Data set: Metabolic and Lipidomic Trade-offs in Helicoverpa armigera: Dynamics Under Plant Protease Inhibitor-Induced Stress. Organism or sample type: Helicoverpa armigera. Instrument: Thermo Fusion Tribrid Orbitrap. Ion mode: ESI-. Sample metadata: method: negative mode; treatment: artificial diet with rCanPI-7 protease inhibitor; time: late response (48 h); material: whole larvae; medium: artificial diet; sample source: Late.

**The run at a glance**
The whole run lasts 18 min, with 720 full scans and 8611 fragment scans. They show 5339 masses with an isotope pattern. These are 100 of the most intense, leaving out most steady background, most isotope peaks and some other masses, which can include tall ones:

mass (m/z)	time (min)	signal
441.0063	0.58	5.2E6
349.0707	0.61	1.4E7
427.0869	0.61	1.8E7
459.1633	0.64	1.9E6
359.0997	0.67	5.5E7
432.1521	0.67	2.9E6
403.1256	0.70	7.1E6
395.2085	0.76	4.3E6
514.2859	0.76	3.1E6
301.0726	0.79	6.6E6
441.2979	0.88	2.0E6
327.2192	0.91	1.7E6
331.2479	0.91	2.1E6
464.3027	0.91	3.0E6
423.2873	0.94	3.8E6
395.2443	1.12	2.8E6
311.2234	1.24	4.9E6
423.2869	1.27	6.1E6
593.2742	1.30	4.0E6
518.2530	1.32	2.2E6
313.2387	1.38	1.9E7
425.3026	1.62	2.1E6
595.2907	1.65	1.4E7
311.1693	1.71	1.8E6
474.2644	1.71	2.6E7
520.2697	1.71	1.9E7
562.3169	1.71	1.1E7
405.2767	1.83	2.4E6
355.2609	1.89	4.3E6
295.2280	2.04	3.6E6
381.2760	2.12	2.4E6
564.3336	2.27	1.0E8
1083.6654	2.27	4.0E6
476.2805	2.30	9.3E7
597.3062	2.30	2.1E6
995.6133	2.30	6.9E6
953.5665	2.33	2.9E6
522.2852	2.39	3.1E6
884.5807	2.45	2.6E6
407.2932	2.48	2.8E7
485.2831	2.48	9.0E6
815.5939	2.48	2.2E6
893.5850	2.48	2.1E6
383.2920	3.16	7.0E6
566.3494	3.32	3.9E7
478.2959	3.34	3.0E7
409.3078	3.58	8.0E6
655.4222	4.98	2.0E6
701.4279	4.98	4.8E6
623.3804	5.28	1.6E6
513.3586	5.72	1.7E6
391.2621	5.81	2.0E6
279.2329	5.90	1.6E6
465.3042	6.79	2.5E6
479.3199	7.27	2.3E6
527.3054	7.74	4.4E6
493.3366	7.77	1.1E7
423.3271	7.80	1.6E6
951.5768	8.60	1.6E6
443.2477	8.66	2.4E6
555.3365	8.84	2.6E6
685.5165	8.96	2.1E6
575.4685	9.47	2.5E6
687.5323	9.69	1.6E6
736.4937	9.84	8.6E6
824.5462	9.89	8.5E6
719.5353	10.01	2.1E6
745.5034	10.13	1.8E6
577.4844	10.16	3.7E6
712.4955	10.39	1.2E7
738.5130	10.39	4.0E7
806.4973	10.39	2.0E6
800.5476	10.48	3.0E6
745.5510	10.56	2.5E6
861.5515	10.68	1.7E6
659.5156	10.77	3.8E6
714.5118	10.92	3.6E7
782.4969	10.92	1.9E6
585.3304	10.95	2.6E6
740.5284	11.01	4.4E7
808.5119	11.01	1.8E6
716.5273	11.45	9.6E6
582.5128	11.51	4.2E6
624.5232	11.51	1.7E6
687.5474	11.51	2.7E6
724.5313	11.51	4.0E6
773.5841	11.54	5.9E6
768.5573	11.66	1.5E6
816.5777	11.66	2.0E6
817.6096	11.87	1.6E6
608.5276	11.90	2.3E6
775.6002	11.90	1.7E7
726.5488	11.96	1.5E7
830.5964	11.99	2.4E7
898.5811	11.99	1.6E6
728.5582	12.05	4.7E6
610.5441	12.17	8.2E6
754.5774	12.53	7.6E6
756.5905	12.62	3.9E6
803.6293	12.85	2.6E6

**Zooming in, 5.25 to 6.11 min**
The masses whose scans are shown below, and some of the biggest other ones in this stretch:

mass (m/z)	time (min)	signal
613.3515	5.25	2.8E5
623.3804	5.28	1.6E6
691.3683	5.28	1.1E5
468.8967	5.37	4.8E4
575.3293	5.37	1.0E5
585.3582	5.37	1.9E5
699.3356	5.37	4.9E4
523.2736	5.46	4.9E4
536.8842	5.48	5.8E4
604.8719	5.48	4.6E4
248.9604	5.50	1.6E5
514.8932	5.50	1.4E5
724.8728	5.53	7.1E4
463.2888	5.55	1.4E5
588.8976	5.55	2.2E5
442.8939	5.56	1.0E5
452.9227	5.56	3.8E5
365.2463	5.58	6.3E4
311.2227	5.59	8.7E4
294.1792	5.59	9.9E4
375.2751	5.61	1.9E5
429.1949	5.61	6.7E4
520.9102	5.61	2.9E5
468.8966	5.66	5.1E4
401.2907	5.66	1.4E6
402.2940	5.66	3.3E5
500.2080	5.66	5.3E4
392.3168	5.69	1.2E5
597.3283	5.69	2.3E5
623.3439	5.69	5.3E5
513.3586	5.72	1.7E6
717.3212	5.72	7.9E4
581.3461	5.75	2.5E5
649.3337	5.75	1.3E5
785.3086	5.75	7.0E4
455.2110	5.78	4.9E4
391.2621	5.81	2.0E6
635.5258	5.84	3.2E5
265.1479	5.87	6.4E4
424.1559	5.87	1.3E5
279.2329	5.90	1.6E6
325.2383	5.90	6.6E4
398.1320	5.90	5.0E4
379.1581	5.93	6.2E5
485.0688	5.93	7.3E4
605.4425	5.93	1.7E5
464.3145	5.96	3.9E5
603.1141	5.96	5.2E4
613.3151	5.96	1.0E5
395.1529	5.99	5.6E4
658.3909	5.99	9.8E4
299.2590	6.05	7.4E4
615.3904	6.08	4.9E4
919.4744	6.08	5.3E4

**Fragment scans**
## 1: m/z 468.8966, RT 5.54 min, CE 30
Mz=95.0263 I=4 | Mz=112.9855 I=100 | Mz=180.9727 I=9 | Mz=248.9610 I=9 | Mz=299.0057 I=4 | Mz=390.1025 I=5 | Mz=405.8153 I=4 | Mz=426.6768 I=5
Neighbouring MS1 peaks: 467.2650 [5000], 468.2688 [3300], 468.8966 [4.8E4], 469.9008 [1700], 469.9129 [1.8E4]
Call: Reads as salt cluster ion (C7H3O10F6Na3K-). Estimated probability 0.67.

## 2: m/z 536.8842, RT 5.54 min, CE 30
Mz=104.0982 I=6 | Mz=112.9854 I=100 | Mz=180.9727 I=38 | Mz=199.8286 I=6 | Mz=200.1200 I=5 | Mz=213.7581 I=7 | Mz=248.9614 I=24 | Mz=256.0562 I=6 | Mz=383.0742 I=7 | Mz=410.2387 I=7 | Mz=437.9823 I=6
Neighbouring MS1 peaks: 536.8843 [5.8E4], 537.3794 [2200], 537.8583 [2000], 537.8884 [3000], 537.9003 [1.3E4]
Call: Likely inorganic or metal-containing ion. Estimated probability 0.80.

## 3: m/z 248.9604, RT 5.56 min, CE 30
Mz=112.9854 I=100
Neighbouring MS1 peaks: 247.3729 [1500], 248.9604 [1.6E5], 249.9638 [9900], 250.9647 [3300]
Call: Likely inorganic or metal-containing ion. Estimated probability 0.65.

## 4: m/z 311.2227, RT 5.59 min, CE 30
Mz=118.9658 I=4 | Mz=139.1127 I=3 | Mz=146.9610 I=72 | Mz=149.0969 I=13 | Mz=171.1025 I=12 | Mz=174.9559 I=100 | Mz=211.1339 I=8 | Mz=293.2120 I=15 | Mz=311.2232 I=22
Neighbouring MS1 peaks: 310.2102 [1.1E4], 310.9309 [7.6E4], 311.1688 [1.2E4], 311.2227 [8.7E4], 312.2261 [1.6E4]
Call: Ion formula probably C18H31O4-. Much of the strong signal is not assigned to this ion. The spectrum may be mixed.

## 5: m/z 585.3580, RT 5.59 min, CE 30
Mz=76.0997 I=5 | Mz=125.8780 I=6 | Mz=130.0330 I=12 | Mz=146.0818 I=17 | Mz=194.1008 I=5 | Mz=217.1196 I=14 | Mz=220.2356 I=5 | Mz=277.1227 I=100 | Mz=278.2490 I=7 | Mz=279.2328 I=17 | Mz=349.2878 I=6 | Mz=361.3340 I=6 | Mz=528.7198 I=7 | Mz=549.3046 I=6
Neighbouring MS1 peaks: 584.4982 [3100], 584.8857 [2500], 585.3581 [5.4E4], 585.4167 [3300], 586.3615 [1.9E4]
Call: Ion formula probably C30H53N2O7S-. Estimated probability 0.63.
Peaks:
361.3340 C21H45O4-
279.2328 C18H31O2-
278.2490 C18H32NO-
217.1196 C9H17N2O4-
194.1008 C11H16NS-
146.0818 C6H12NO3-
130.0330 C5H8NOS-

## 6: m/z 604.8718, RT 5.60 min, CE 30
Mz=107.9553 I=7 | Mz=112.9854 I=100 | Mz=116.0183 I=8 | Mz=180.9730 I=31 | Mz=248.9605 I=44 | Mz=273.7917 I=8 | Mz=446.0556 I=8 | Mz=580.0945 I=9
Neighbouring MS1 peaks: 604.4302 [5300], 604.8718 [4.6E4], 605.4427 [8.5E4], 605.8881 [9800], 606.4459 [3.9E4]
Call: Likely inorganic or metal-containing ion. Estimated probability 0.80. The spectrum may be mixed.

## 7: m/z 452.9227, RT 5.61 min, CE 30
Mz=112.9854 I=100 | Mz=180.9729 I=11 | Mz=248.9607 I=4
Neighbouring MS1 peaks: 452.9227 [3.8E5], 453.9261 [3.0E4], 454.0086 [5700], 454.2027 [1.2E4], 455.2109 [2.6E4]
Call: Likely inorganic or metal-containing ion. Estimated probability 0.80.

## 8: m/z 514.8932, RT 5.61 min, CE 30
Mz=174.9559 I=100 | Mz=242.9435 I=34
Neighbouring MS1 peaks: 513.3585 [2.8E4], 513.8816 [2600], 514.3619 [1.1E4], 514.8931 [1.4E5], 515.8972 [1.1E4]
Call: Likely inorganic or metal-containing ion. Estimated probability 0.65.

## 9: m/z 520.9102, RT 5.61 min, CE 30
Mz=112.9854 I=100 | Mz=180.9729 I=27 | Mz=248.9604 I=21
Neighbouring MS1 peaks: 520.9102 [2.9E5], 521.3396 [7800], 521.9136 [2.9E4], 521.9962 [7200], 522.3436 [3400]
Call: Likely inorganic or metal-containing ion. Estimated probability 0.80.

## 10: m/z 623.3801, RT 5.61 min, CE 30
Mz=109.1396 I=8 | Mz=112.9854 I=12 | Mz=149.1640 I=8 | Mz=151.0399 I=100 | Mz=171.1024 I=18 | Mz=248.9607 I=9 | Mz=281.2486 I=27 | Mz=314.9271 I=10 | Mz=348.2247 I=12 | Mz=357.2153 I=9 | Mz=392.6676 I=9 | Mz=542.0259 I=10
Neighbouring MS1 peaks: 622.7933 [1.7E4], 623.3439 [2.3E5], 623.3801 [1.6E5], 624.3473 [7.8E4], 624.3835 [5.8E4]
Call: Ion formula probably C34H55O10-. This scan alone may not settle the call. Estimated probability 0.71. The spectrum may be mixed.
Peaks:
357.2153 C15H33O9-
281.2486 C18H33O2-
171.1024 C9H15O3-
151.0399 C8H7O3-

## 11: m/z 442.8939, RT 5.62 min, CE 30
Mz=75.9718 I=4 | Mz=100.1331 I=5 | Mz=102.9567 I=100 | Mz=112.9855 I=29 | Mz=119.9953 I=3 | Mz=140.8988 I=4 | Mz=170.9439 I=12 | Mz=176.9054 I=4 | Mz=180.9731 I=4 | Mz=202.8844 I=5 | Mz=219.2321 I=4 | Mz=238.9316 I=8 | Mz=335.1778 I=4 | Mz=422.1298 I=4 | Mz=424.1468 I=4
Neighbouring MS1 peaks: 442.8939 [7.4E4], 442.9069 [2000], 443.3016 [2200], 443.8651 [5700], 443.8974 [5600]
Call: Likely inorganic or metal-containing ion. Estimated probability 0.80.

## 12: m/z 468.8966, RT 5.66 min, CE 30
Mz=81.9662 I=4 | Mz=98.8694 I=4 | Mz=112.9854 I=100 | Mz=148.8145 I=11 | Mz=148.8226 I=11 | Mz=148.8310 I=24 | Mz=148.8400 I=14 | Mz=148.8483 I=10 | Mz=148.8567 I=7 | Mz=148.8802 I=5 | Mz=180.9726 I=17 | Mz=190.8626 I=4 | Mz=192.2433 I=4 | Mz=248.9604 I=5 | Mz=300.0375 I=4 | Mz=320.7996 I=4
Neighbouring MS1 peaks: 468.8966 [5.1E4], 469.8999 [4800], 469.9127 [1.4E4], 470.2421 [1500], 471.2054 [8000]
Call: Likely inorganic or metal-containing ion. Estimated probability 0.80.

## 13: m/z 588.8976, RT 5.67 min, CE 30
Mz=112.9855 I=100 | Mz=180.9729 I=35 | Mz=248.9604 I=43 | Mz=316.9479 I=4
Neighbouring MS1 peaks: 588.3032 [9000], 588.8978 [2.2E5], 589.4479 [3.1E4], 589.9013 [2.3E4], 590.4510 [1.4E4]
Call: Likely inorganic or metal-containing ion. Estimated probability 0.80.

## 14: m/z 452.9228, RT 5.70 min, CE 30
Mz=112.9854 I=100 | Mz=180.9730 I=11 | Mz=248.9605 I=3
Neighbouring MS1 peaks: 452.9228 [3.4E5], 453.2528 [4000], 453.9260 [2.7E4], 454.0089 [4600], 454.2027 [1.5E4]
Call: Reads as salt cluster ion (C7H7O14Na6-). Estimated probability 0.96.

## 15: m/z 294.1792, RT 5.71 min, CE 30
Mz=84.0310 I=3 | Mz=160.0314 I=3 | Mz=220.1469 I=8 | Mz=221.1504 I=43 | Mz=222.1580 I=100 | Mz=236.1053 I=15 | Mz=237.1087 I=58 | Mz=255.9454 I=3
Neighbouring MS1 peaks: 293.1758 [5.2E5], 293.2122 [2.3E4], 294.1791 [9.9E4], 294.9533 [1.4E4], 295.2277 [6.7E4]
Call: Composition C17H25O4-; not identified further. The selected precursor is its M+1 isotope peak.

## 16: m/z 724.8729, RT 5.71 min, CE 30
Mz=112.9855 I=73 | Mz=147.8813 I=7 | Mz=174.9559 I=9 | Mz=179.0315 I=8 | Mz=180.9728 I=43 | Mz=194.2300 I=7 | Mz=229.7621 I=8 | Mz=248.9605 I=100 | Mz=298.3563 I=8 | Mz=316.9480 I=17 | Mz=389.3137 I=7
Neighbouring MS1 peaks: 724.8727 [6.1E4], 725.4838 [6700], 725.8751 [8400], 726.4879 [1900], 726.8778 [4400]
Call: Reads as salt cluster ion (C11H7O18F6Na8-). Estimated probability 0.87.

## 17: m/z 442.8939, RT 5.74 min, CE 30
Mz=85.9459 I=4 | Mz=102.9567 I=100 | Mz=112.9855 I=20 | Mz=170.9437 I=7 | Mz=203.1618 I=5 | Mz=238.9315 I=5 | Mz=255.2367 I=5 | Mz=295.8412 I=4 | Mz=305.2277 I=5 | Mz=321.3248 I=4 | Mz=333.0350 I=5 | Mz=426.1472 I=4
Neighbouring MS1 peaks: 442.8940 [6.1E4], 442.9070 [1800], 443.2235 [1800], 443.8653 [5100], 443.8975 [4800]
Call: Likely inorganic or metal-containing ion. Estimated probability 0.80.

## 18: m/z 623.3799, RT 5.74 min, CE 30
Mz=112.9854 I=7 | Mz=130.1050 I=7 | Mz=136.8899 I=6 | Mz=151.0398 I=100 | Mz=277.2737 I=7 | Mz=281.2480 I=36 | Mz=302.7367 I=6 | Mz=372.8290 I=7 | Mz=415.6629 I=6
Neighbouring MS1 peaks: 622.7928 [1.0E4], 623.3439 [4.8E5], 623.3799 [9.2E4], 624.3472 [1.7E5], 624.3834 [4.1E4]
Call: Ion formula probably C34H55O10-. This scan alone may not settle the call. Estimated probability 0.69. The spectrum may be mixed.
Peaks:
281.2480 C18H33O2-
151.0398 C8H7O3-

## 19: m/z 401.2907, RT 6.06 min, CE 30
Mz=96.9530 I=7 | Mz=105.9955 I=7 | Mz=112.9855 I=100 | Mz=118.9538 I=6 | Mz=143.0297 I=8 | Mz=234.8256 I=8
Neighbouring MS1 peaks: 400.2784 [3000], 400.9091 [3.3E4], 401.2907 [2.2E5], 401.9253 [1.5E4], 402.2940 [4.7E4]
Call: Ion formula probably C22H41O6-. Much of the strong signal is not assigned to this ion.

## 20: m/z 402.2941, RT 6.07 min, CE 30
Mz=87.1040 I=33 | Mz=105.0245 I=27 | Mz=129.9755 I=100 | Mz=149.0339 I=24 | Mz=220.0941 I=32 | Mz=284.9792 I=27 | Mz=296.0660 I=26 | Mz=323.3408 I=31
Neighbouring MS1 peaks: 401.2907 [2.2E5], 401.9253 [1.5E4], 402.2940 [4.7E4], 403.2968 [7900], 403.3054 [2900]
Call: Ion formula probably C22H41O6-. The selected precursor is its M+1 isotope peak.

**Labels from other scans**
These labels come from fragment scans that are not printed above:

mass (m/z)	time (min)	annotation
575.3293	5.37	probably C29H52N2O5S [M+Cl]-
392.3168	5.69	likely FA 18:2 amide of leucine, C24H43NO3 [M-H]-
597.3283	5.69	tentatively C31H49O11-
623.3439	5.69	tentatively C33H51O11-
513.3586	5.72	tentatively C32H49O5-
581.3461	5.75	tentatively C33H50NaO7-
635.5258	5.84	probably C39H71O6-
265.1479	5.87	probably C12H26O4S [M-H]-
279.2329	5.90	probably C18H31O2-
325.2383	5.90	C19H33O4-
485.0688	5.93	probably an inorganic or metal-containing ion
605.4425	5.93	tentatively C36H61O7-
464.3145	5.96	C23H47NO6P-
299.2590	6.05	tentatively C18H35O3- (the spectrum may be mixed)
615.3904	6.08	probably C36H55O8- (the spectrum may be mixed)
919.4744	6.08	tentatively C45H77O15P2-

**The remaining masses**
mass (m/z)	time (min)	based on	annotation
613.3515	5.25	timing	probably [M+Cl]- of the molecule that gives 623.3804 (tentatively C33H54O8)
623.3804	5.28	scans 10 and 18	tentatively C34H55O10- (the spectrum may be mixed), which with 613.3515 and 691.3683 fits [M+HCOO]- of C33H54O8
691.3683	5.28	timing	probably [M+HCOO+HCOONa]- of the molecule that gives 623.3804 (tentatively C33H54O8)
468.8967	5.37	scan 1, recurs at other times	probably a salt cluster ion (perhaps background, or a peak's tail)
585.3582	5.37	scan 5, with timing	probably [M+HCOO]- of the molecule that gives 575.3293 (C29H52N2O5S)
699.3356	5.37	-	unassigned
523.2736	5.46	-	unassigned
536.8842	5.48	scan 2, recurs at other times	probably an inorganic or metal-containing ion (perhaps background, or a peak's tail)
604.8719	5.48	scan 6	probably an inorganic or metal-containing ion
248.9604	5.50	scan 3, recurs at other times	probably an inorganic or metal-containing ion (perhaps background, or a peak's tail)
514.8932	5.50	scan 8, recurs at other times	probably an inorganic or metal-containing ion (perhaps background, or a peak's tail)
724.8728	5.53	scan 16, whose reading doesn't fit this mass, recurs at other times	unassigned (perhaps background, or a peak's tail)
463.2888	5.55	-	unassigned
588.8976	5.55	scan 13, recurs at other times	probably an inorganic or metal-containing ion (perhaps background, or a peak's tail)
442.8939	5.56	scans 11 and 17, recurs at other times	probably an inorganic or metal-containing ion (perhaps background, or a peak's tail)
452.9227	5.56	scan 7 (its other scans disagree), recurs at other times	probably an inorganic or metal-containing ion (perhaps background, or a peak's tail)
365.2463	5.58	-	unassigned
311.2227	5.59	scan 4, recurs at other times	tentatively C18H31O4- (the spectrum may be mixed) (perhaps background, or a peak's tail)
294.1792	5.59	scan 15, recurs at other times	perhaps an isotope peak of C17H25O4- (perhaps background, or a peak's tail)
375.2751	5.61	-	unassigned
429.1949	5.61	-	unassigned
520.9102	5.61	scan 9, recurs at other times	probably an inorganic or metal-containing ion (perhaps background, or a peak's tail)
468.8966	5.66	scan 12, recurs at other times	probably an inorganic or metal-containing ion (perhaps background, or a peak's tail)
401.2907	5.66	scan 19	tentatively C22H41O6- (the spectrum may be mixed)
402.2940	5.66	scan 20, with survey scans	probably an isotope peak of 401.2907
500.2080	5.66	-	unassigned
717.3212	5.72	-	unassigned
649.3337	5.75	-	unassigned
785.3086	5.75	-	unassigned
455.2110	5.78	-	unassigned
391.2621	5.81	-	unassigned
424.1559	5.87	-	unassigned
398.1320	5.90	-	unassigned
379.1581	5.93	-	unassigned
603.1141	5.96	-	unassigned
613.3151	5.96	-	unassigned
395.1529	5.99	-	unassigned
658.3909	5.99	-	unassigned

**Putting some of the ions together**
- At 5.28 min, 3 masses probably come from one molecule, C33H54O8: 623.3804 [M+HCOO]-, 613.3515 [M+Cl]- and 691.3683 [M+HCOO+HCOONa]-.
- At 5.37 min, 2 masses probably come from one molecule, C29H52N2O5S: 575.3293 [M+Cl]- and 585.3582 [M+HCOO]-.